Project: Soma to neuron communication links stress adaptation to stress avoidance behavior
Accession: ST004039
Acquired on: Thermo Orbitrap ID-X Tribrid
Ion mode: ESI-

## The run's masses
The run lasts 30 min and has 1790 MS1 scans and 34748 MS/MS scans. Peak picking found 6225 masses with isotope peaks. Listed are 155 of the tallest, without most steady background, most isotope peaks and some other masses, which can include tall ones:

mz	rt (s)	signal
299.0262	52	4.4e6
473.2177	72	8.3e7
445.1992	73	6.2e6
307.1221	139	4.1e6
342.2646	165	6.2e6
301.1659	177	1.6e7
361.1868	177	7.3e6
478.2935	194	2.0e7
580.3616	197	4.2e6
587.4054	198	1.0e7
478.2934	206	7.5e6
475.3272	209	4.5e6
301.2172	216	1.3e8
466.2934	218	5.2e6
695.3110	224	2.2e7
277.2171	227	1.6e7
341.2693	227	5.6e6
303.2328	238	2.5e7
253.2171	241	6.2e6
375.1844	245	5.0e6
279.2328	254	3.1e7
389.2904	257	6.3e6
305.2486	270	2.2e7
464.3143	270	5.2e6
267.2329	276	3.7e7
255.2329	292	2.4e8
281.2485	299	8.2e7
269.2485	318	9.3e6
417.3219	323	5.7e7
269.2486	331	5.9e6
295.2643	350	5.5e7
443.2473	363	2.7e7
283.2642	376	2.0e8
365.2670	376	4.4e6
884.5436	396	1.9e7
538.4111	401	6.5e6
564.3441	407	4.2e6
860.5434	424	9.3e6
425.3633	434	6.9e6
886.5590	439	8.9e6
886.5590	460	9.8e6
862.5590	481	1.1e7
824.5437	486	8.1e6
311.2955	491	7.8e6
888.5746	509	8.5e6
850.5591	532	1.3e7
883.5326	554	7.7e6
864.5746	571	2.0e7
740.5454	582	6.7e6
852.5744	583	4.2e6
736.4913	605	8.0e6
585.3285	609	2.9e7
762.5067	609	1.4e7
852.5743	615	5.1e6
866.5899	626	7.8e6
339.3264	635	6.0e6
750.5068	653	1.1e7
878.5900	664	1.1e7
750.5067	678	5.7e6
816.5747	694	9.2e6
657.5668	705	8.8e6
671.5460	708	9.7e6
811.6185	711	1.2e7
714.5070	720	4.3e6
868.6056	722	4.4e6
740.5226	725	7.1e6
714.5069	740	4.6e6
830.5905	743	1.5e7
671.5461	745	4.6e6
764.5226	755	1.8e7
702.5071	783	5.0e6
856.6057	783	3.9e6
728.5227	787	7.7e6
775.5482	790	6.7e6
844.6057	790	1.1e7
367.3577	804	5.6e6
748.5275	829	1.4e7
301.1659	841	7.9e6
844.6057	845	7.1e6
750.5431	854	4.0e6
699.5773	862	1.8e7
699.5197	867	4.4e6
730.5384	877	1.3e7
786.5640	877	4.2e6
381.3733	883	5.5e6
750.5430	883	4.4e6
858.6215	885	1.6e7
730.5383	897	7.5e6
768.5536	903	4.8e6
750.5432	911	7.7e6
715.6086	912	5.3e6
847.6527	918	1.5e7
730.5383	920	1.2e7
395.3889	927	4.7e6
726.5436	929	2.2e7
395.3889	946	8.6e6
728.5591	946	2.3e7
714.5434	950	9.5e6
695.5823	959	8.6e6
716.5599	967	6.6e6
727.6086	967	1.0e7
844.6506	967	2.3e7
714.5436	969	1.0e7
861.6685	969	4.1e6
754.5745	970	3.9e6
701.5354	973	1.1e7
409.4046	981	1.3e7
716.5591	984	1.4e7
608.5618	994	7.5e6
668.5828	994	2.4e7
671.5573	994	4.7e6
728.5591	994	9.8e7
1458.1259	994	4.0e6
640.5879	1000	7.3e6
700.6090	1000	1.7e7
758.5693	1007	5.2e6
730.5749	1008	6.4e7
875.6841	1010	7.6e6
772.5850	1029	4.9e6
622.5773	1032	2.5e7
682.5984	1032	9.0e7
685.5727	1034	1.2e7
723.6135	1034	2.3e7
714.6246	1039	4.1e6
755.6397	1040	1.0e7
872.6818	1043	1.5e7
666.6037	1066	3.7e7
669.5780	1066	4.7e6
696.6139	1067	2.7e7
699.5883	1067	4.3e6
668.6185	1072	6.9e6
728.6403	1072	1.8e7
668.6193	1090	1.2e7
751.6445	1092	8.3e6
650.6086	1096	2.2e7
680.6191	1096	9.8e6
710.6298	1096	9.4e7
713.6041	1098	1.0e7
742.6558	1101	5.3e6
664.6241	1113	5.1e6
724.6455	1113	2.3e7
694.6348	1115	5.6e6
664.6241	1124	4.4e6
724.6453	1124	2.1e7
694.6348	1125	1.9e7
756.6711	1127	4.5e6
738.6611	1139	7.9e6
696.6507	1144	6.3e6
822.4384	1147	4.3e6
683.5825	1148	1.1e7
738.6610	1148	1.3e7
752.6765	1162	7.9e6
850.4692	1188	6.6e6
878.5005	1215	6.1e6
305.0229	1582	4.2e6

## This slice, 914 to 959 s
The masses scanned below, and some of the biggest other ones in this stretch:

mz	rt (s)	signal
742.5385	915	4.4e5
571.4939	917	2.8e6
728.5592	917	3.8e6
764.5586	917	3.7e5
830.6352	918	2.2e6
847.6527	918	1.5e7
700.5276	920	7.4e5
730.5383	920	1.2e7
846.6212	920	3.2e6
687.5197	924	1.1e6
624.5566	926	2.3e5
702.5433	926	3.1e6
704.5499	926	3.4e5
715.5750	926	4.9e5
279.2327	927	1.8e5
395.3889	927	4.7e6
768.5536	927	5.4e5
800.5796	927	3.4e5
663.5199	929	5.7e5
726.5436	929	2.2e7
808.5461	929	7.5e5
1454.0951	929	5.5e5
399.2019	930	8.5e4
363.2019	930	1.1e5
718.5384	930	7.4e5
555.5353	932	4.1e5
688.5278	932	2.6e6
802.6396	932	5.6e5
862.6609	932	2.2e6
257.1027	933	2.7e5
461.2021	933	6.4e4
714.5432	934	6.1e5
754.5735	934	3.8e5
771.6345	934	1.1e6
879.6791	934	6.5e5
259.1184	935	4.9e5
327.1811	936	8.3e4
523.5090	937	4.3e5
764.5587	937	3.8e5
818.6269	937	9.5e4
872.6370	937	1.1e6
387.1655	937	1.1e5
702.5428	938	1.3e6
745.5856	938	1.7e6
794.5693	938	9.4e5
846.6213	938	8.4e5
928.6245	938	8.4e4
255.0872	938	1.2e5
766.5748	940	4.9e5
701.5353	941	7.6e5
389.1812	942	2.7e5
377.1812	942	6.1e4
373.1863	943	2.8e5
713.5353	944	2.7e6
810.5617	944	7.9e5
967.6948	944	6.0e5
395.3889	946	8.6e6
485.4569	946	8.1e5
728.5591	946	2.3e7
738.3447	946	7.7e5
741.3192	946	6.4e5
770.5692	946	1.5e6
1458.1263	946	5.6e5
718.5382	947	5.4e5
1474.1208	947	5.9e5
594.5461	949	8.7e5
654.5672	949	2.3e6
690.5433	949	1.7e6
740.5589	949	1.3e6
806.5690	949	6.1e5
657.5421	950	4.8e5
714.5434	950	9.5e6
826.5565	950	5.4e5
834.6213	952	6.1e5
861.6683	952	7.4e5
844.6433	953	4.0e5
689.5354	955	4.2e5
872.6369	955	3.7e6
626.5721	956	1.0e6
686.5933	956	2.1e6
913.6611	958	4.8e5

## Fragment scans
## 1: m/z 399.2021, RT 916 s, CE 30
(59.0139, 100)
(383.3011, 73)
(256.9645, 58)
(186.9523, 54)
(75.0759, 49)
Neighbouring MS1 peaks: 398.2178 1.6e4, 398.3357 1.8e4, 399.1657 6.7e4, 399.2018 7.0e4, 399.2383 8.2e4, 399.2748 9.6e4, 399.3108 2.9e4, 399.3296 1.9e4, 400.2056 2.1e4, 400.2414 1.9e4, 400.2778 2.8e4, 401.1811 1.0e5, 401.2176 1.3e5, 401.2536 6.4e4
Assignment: Best ion formula, uncertain: C20H31O8-. This scan alone may not settle the call. Much of the strong signal is not assigned to this ion. The spectrum may be mixed.

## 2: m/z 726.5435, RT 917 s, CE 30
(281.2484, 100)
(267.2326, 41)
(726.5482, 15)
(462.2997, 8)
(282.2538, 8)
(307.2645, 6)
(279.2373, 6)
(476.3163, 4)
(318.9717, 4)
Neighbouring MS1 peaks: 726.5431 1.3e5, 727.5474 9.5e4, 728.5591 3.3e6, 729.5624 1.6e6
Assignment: Likely formula C41H78NO7P ([M-H]-, ion C41H77NO7P-). (p = 0.98). Likely class: Glycerophospholipids.
Annotated peaks: 726.5482: C41H77NO7P- (precursor); 462.2997: C23H45NO6P-; 307.2645: C20H35O2-; 281.2484: C18H33O2-; 267.2326: C17H31O2-

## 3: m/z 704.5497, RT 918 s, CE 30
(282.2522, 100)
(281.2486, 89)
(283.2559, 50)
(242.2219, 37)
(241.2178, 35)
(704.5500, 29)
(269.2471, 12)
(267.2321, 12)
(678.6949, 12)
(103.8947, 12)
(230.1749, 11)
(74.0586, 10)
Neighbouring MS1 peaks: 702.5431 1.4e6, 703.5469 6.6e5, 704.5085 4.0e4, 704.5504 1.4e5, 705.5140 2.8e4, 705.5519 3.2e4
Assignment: Best ion formula, uncertain: C39H77NO7P-. The selected precursor is its M+2 isotope peak. (p = 0.82)

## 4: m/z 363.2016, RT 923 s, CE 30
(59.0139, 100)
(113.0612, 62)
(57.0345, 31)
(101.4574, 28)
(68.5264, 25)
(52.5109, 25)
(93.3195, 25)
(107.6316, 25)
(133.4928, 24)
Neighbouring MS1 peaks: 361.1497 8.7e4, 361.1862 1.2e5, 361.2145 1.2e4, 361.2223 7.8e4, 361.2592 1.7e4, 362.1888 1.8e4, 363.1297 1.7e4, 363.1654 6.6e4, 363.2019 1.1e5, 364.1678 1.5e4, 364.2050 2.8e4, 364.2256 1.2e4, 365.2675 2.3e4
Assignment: The ion is C17H31O8-. (p = 0.94).
Annotated peaks: 113.0612: C6H9O2-; 59.0139: C2H3O2-; 57.0345: C3H5O-

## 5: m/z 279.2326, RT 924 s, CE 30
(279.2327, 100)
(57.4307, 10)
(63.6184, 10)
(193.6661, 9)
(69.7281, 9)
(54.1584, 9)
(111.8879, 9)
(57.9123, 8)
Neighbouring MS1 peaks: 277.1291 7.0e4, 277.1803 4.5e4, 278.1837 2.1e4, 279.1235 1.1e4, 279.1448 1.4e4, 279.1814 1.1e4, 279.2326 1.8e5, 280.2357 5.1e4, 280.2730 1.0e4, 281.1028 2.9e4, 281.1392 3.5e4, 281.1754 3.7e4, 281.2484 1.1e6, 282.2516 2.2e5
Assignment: The ion is C18H31O2-. Possibly formed in the source.

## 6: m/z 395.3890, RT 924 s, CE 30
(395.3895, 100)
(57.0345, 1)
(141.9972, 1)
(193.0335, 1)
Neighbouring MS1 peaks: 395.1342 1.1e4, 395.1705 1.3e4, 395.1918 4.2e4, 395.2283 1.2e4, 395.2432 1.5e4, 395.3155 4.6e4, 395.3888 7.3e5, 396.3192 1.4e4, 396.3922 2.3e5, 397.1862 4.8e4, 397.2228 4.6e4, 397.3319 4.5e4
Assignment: Best ion formula, uncertain: C26H51O2-.

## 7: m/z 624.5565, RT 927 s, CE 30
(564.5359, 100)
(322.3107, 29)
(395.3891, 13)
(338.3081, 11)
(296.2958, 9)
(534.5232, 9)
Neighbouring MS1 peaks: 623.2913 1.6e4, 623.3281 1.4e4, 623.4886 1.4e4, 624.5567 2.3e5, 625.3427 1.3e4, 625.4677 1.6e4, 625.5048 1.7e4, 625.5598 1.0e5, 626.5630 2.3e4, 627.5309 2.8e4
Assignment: Likely formula C36H71NO3 ([M+CH3COO]-, ion C38H74NO5-). (p = 0.97). Likely class: Sphingolipids.
Annotated peaks: 564.5359: C36H70NO3- (loss of C2H4O2); 395.3891: C26H51O2-; 322.3107: C21H40NO-; 296.2958: C19H38NO-

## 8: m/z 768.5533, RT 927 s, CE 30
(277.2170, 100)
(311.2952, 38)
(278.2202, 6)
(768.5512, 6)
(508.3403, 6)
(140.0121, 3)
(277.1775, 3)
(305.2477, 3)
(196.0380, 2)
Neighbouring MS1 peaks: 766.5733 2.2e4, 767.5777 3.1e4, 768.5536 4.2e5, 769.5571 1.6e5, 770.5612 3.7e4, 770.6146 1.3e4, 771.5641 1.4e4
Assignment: Level 3: PE 18:3_20:0 | C43H80NO8P | [M-H]-. Double-bond positions are not determined.
Annotated peaks: 768.5512: C43H79NO8P- (precursor); 508.3403: C25H51NO7P-; 311.2952: C20H39O2-; 277.2170: C18H29O2-

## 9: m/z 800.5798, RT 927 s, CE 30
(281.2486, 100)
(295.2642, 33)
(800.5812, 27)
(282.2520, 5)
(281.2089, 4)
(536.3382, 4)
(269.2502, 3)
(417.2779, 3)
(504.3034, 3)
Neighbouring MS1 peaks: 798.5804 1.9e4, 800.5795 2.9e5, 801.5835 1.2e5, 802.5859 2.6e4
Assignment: Likely formula C44H84NO9P ([M-H]-, ion C44H83NO9P-). (p = 0.94). Likely class: Glycerophospholipids.
Annotated peaks: 800.5812: C44H83NO9P- (precursor); 295.2642: C19H35O2-; 281.2486: C18H33O2-

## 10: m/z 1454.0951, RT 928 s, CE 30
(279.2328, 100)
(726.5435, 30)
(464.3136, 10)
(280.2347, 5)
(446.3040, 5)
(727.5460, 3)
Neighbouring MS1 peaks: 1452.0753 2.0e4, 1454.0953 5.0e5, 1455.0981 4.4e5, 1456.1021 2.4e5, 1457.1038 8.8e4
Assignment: Elutes with scan 2, and together they fit one molecule, C41H78NO7P, as [M-H]- there and [2M-H]- here. The ion is then C82H155N2O14P2-.
Annotated peaks: 464.3136: C23H47NO6P-; 446.3040: C23H45NO5P-; 279.2328: C18H31O2-

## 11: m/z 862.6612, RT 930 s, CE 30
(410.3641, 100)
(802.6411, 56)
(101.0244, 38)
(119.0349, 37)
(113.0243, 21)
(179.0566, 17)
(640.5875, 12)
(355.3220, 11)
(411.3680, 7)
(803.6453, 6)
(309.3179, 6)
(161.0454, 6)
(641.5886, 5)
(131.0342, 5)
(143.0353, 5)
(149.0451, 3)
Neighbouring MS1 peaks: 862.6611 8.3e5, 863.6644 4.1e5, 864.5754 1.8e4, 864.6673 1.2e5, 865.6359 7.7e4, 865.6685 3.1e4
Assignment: Likely formula C45H89NO10 ([M+CH3COO]-, ion C47H92NO12-). (p = 0.96). Likely class: Fatty Acyls.
Annotated peaks: 802.6411: C45H88NO10- (loss of C2H4O2); 640.5875: C39H78NO5-; 410.3641: C25H48NO3-; 355.3220: C22H43O3-; 179.0566: C6H11O6-; 161.0454: C6H9O5-; 143.0353: C6H7O4-; 131.0342: C5H7O4-; 119.0349: C4H7O4-; 113.0243: C5H5O3-; 101.0244: C4H5O3-

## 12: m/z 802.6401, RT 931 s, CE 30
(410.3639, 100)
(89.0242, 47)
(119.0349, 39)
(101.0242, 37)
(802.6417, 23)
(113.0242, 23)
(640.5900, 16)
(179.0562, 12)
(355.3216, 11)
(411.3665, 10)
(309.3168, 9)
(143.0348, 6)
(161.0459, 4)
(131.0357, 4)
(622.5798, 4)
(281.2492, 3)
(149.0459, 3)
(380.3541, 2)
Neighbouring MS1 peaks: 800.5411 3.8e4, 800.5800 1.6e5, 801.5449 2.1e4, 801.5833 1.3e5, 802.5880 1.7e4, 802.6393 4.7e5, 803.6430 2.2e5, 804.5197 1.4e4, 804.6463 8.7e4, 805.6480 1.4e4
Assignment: Appears at about the same time as scan 11, and together they fit one molecule, C45H89NO10, as [M+CH3COO]- there and [M-H]- here. [M-H]- of HexCer 39:0;O4, C45H89NO10. (p = 0.97).
Annotated peaks: 802.6417: C45H88NO10- (precursor); 640.5900: C39H78NO5-; 410.3639: C25H48NO3-; 355.3216: C22H43O3-; 309.3168: C21H41O-; 179.0562: C6H11O6-; 143.0348: C6H7O4-; 119.0349: C4H7O4-; 113.0242: C5H5O3-; 101.0242: C4H5O3-; 89.0242: C3H5O3-

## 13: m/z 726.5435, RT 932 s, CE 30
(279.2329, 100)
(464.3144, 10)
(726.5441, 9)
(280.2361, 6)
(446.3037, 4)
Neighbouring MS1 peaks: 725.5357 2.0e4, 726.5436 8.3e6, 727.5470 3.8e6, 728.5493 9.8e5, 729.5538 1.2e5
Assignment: Likely formula C41H78NO7P ([M-H]-, ion C41H77NO7P-). (p = 1.00). Likely class: Glycerophospholipids.
Annotated peaks: 726.5441: C41H77NO7P- (precursor); 464.3144: C23H47NO6P-; 446.3037: C23H45NO5P-; 279.2329: C18H31O2-

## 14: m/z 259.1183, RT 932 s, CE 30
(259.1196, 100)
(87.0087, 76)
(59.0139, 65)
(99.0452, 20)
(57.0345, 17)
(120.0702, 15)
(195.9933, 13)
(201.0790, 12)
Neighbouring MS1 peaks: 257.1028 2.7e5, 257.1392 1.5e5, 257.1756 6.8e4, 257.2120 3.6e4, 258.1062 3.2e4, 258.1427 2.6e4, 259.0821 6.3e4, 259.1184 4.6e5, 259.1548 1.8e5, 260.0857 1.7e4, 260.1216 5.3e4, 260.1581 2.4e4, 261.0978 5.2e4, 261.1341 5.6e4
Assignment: The ion is C12H19O6-. (p = 0.99).
Annotated peaks: 259.1196: C12H19O6- (precursor); 99.0452: C5H7O2-; 87.0087: C3H3O3-; 59.0139: C2H3O2-; 57.0345: C3H5O-

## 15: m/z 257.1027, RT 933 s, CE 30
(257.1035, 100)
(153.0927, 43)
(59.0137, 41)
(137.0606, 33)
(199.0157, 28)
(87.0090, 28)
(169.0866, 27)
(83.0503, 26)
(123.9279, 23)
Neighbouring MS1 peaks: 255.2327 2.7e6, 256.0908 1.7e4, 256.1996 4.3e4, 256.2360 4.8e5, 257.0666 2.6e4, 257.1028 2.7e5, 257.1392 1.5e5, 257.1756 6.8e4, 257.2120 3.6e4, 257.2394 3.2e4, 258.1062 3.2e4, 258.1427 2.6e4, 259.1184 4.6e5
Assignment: The ion is C12H17O6-. (p = 0.95).
Annotated peaks: 257.1035: C12H17O6- (precursor); 169.0866: C9H13O3- (loss of C3H4O3); 153.0927: C9H13O2-; 137.0606: C8H9O2-; 87.0090: C3H3O3-; 83.0503: C5H7O-; 59.0137: C2H3O2-

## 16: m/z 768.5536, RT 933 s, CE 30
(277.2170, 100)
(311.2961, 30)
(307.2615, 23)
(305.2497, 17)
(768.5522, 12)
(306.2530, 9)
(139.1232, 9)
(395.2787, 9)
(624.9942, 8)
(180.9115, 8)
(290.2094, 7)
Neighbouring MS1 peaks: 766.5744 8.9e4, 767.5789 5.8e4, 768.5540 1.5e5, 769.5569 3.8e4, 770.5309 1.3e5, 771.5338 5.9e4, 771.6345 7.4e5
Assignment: Likely formula C43H80NO8P ([M-H]-, ion C43H79NO8P-). (p = 0.97). Likely class: Glycerophospholipids.
Annotated peaks: 768.5522: C43H79NO8P- (precursor); 311.2961: C20H39O2-; 277.2170: C18H29O2-

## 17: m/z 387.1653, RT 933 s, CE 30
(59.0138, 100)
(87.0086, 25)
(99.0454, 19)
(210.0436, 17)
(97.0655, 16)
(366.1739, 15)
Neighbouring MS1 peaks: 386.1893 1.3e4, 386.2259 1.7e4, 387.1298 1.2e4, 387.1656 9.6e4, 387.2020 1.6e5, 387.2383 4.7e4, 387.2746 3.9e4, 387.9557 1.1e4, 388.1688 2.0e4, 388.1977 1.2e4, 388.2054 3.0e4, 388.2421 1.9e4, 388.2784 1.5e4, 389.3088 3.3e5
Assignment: The ion is C18H27O9-. (p = 0.98).
Annotated peaks: 99.0454: C5H7O2-; 97.0655: C6H9O-; 87.0086: C3H3O3-; 59.0138: C2H3O2-

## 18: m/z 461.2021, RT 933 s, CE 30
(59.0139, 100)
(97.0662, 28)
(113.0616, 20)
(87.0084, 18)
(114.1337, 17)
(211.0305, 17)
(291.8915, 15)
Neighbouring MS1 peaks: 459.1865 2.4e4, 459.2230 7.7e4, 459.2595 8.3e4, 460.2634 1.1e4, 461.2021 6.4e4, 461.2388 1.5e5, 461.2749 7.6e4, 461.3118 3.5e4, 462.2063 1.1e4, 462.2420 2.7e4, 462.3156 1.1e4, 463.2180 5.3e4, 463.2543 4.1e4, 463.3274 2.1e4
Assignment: The ion is C21H33O11-. (p = 0.98).
Annotated peaks: 113.0616: C6H9O2-; 97.0662: C6H9O-; 87.0084: C3H3O3-; 59.0139: C2H3O2-

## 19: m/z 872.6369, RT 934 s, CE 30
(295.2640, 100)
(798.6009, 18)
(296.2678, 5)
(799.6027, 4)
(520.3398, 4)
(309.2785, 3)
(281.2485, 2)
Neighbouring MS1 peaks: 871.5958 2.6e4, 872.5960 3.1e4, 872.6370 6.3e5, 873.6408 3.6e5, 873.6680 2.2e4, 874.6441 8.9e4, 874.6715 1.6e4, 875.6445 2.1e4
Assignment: Fragments are those of a phosphatidylcholine. Mass fits PC 19:1_19:1, C46H88NO8P, as [M+CH3COO]-.
Annotated peaks: 798.6009: C45H85NO8P- (loss of C3H6O2); 295.2640: C19H35O2-

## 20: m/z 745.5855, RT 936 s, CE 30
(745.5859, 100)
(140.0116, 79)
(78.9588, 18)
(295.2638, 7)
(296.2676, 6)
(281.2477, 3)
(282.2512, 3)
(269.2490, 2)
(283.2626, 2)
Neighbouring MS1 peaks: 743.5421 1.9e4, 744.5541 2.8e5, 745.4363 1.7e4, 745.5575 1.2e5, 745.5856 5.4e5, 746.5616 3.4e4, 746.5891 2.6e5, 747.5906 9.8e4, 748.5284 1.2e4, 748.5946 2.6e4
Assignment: [M-H]- of PE-Cer 39:1;O3, C41H83N2O7P. (p = 0.95).
Annotated peaks: 745.5859: C41H82N2O7P- (precursor); 295.2638: C19H35O2-; 281.2477: C18H33O2-; 140.0116: C2H7NO4P-; 78.9588: O3P-

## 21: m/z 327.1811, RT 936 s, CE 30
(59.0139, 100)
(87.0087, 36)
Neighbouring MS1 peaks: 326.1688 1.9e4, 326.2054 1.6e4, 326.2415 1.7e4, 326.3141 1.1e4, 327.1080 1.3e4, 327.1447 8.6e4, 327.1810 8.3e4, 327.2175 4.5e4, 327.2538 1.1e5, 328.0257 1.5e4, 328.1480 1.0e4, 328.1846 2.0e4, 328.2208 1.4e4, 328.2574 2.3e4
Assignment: The ion is C17H27O6-. (p = 0.93).
Annotated peaks: 87.0087: C3H3O3-; 59.0139: C2H3O2-

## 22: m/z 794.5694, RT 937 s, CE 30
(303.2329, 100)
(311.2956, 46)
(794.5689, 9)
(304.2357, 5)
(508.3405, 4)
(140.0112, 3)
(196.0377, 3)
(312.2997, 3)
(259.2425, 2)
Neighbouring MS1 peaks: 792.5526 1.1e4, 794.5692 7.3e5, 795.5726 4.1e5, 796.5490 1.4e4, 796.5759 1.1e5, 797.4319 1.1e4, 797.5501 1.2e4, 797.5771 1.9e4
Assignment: Lipid: PE 20:0_20:4 (C45H82NO8P, [M-H]-). Chain lengths come from the fragments; sn-positions and double-bond positions are open.
Annotated peaks: 794.5689: C45H81NO8P- (precursor); 508.3405: C25H51NO7P-; 311.2956: C20H39O2-; 303.2329: C20H31O2-

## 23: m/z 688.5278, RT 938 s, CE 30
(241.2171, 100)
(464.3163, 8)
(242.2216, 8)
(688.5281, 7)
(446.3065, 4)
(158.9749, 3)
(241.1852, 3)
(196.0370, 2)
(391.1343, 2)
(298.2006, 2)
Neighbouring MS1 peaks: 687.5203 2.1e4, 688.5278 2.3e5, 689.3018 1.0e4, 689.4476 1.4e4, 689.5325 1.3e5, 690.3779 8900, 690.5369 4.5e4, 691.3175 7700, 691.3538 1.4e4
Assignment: Likely formula C38H76NO7P ([M-H]-, ion C38H75NO7P-). (p = 0.99). Likely class: Glycerophospholipids.
Annotated peaks: 688.5281: C38H75NO7P- (precursor); 241.2171: C15H29O2-

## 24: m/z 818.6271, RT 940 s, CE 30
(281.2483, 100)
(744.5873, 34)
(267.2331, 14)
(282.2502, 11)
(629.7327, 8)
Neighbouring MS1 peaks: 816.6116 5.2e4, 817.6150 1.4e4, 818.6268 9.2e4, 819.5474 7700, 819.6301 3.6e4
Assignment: The ion is C45H89NO9P-. (p = 0.99). Likely class: Glycerophospholipids.
Annotated peaks: 281.2483: C18H33O2-; 267.2331: C17H31O2-

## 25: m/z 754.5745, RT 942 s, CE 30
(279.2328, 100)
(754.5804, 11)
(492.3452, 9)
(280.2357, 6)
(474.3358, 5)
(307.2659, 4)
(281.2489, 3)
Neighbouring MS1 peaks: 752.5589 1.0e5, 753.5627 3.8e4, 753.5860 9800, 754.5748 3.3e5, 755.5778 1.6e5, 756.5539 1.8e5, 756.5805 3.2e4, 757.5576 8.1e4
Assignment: [M-H]- of PE O-38:3, C43H82NO7P. (p = 0.91).
Annotated peaks: 754.5804: C43H81NO7P- (precursor); 492.3452: C25H51NO6P-; 474.3358: C25H49NO5P-; 279.2328: C18H31O2-

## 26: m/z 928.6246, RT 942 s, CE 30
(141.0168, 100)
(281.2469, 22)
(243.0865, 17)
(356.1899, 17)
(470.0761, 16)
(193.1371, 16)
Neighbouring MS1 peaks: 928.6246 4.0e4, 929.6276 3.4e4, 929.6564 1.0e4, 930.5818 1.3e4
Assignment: Best ion formula, uncertain: C48H92NNaO12P-. This ion alone may not settle the call. (p = 0.68).
Annotated peaks: 281.2469: C16H34NaO2-; 243.0865: C11H15O6-; 141.0168: C4H6NaO4-

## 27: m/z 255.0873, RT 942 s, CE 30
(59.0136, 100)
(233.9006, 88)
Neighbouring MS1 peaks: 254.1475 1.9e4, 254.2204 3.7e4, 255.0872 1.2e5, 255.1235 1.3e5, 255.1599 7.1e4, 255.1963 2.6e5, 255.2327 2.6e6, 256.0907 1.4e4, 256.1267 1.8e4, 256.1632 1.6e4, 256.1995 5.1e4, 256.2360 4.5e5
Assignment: Best ion formula, uncertain: C12H15O6-. This ion alone may not settle the call. (p = 0.86) The spectrum may be mixed.
Annotated peaks: 59.0136: C2H3O2-

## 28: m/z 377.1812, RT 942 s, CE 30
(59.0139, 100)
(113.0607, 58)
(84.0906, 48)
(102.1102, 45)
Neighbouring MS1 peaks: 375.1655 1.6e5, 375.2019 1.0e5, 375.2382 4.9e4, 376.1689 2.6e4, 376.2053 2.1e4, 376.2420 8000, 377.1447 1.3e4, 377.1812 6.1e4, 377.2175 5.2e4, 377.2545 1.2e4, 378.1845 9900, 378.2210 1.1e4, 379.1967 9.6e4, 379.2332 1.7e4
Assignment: The ion is C17H29O9-. (p = 0.90).
Annotated peaks: 113.0607: C6H9O2-; 59.0139: C2H3O2-

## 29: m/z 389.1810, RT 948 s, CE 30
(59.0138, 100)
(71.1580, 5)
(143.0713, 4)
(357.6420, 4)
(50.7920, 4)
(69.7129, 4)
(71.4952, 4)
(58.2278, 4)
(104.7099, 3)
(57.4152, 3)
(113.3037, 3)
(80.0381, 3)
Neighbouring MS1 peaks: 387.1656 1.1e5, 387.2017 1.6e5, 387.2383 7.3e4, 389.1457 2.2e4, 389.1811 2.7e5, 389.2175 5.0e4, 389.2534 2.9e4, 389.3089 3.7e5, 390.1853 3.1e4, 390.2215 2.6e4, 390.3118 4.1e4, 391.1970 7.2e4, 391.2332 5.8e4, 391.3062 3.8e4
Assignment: Best ion formula, uncertain: C18H29O9-. (p = 0.74) The spectrum may be mixed.
Annotated peaks: 143.0713: C7H11O3-; 59.0138: C2H3O2-

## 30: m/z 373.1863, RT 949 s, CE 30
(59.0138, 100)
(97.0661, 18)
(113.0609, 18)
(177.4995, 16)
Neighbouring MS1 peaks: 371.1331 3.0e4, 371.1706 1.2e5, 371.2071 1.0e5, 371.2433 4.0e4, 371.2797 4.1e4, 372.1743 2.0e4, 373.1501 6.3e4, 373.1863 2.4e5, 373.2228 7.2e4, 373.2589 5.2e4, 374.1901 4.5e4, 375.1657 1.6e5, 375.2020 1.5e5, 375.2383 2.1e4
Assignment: The ion is C18H29O8-. (p = 0.99).
Annotated peaks: 113.0609: C6H9O2-; 97.0661: C6H9O-; 59.0138: C2H3O2-

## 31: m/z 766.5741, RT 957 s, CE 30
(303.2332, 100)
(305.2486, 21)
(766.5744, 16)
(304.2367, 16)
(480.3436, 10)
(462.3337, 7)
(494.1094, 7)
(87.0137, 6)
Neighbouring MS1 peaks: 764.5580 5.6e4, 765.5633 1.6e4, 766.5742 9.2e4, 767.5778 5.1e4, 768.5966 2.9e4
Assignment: Likely formula C44H82NO7P ([M-H]-, ion C44H81NO7P-). (p = 0.97). Likely class: Glycerophospholipids.
Annotated peaks: 766.5744: C44H81NO7P- (precursor); 305.2486: C20H33O2-; 303.2332: C20H31O2-

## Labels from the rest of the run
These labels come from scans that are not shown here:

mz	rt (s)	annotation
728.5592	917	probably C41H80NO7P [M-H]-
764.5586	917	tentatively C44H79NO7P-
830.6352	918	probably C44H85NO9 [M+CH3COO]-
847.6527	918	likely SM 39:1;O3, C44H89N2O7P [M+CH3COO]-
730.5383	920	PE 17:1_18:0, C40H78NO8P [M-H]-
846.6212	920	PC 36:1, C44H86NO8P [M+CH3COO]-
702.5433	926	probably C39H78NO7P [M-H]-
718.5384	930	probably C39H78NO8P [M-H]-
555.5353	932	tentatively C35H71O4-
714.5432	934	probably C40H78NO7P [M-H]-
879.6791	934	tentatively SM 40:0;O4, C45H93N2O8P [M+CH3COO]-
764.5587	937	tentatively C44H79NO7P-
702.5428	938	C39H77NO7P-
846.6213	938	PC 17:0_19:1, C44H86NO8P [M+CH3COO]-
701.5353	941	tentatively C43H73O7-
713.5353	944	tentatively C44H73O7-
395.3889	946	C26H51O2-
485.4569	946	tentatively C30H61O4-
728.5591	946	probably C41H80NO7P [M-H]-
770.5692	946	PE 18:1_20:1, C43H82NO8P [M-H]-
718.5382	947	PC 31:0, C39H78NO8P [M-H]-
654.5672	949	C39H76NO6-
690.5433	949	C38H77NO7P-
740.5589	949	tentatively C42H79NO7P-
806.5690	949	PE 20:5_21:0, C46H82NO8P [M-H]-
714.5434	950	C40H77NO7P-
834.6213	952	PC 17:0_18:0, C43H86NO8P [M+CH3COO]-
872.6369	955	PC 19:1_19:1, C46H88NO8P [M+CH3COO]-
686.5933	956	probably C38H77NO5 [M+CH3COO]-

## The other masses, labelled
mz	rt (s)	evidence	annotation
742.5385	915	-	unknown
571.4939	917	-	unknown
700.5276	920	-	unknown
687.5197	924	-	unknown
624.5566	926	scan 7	probably C36H71NO3 [M+CH3COO]-
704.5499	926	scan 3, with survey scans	probably an isotope peak of 702.5433
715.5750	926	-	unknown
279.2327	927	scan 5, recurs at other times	probably C18H31O2- (perhaps background, or a peak's tail)
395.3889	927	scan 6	tentatively C26H51O2-
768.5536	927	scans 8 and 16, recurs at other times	PE 18:3_20:0, C43H80NO8P [M-H]- (perhaps background, or a peak's tail)
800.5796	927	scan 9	probably C44H84NO9P [M-H]-
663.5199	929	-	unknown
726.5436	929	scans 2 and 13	probably C41H78NO7P [M-H]-
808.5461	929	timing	probably [M-H+CH3COONa]- of the molecule that gives 726.5436 (C41H78NO7P)
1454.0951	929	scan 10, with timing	probably [2M-H]- of the molecule that gives 726.5436 (C41H78NO7P)
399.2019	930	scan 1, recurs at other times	tentatively C20H31O8- (the spectrum may be mixed) (perhaps background, or a peak's tail)
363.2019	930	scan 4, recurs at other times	C17H31O8- (perhaps background, or a peak's tail)
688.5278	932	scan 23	probably C38H76NO7P [M-H]-
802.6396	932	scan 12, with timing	probably [M-H]- of the molecule that gives 862.6609 (C45H89NO10)
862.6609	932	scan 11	probably C45H89NO10 [M+CH3COO]-
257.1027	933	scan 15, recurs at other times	C12H17O6- (perhaps background, or a peak's tail)
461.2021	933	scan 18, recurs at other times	C21H33O11- (perhaps background, or a peak's tail)
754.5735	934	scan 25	PE O-38:3, C43H82NO7P [M-H]-
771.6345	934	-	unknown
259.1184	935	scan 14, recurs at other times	C12H19O6- (perhaps background, or a peak's tail)
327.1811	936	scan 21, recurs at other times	C17H27O6- (perhaps background, or a peak's tail)
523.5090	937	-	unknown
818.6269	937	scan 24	C45H89NO9P-
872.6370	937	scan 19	PC 19:1_19:1, C46H88NO8P [M+CH3COO]-
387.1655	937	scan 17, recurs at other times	C18H27O9- (perhaps background, or a peak's tail)
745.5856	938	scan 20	PE-Cer 39:1;O3, C41H83N2O7P [M-H]-
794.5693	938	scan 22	PE 20:0_20:4, C45H82NO8P [M-H]-
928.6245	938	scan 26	tentatively C48H92NNaO12P-
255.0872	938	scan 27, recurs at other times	tentatively C12H15O6- (the spectrum may be mixed) (perhaps background, or a peak's tail)
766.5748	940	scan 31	probably C44H82NO7P [M-H]-
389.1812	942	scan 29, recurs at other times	tentatively C18H29O9- (the spectrum may be mixed) (perhaps background, or a peak's tail)
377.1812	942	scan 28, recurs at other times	C17H29O9- (perhaps background, or a peak's tail)
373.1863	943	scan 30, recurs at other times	C18H29O8- (perhaps background, or a peak's tail)
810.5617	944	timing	probably [M-H+CH3COONa]- of the molecule that gives 728.5591 (C41H80NO7P)
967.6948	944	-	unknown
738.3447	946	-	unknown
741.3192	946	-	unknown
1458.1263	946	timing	probably [2M-H]- of the molecule that gives 728.5591 (C41H80NO7P)
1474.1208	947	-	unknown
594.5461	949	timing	probably [M-H]- of the molecule that gives 654.5672 (C37H73NO4)
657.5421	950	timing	probably [M+NO3]- of the molecule that gives 654.5672 (C37H73NO4)
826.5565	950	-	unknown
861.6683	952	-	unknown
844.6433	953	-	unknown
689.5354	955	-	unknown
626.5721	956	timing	probably [M-H]- of the molecule that gives 686.5933 (C38H77NO5)
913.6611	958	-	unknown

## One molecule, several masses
- At 929 s, 3 masses probably come from one molecule, C41H78NO7P: 726.5436 [M-H]-, 808.5461 [M-H+CH3COONa]- and 1454.0951 [2M-H]-.
- At 932 s, 2 masses probably come from one molecule, C45H89NO10: 862.6609 [M+CH3COO]- and 802.6396 [M-H]-.
- At 946 s, 3 masses probably come from one molecule, C41H80NO7P: 728.5591 [M-H]-, 810.5617 [M-H+CH3COONa]- and 1458.1263 [2M-H]-.
- At 949 s, 3 masses probably come from one molecule, C37H73NO4: 654.5672 [M+CH3COO]-, 594.5461 [M-H]- and 657.5421 [M+NO3]-.
- At 956 s, 2 masses probably come from one molecule, C38H77NO5: 686.5933 [M+CH3COO]- and 626.5721 [M-H]-.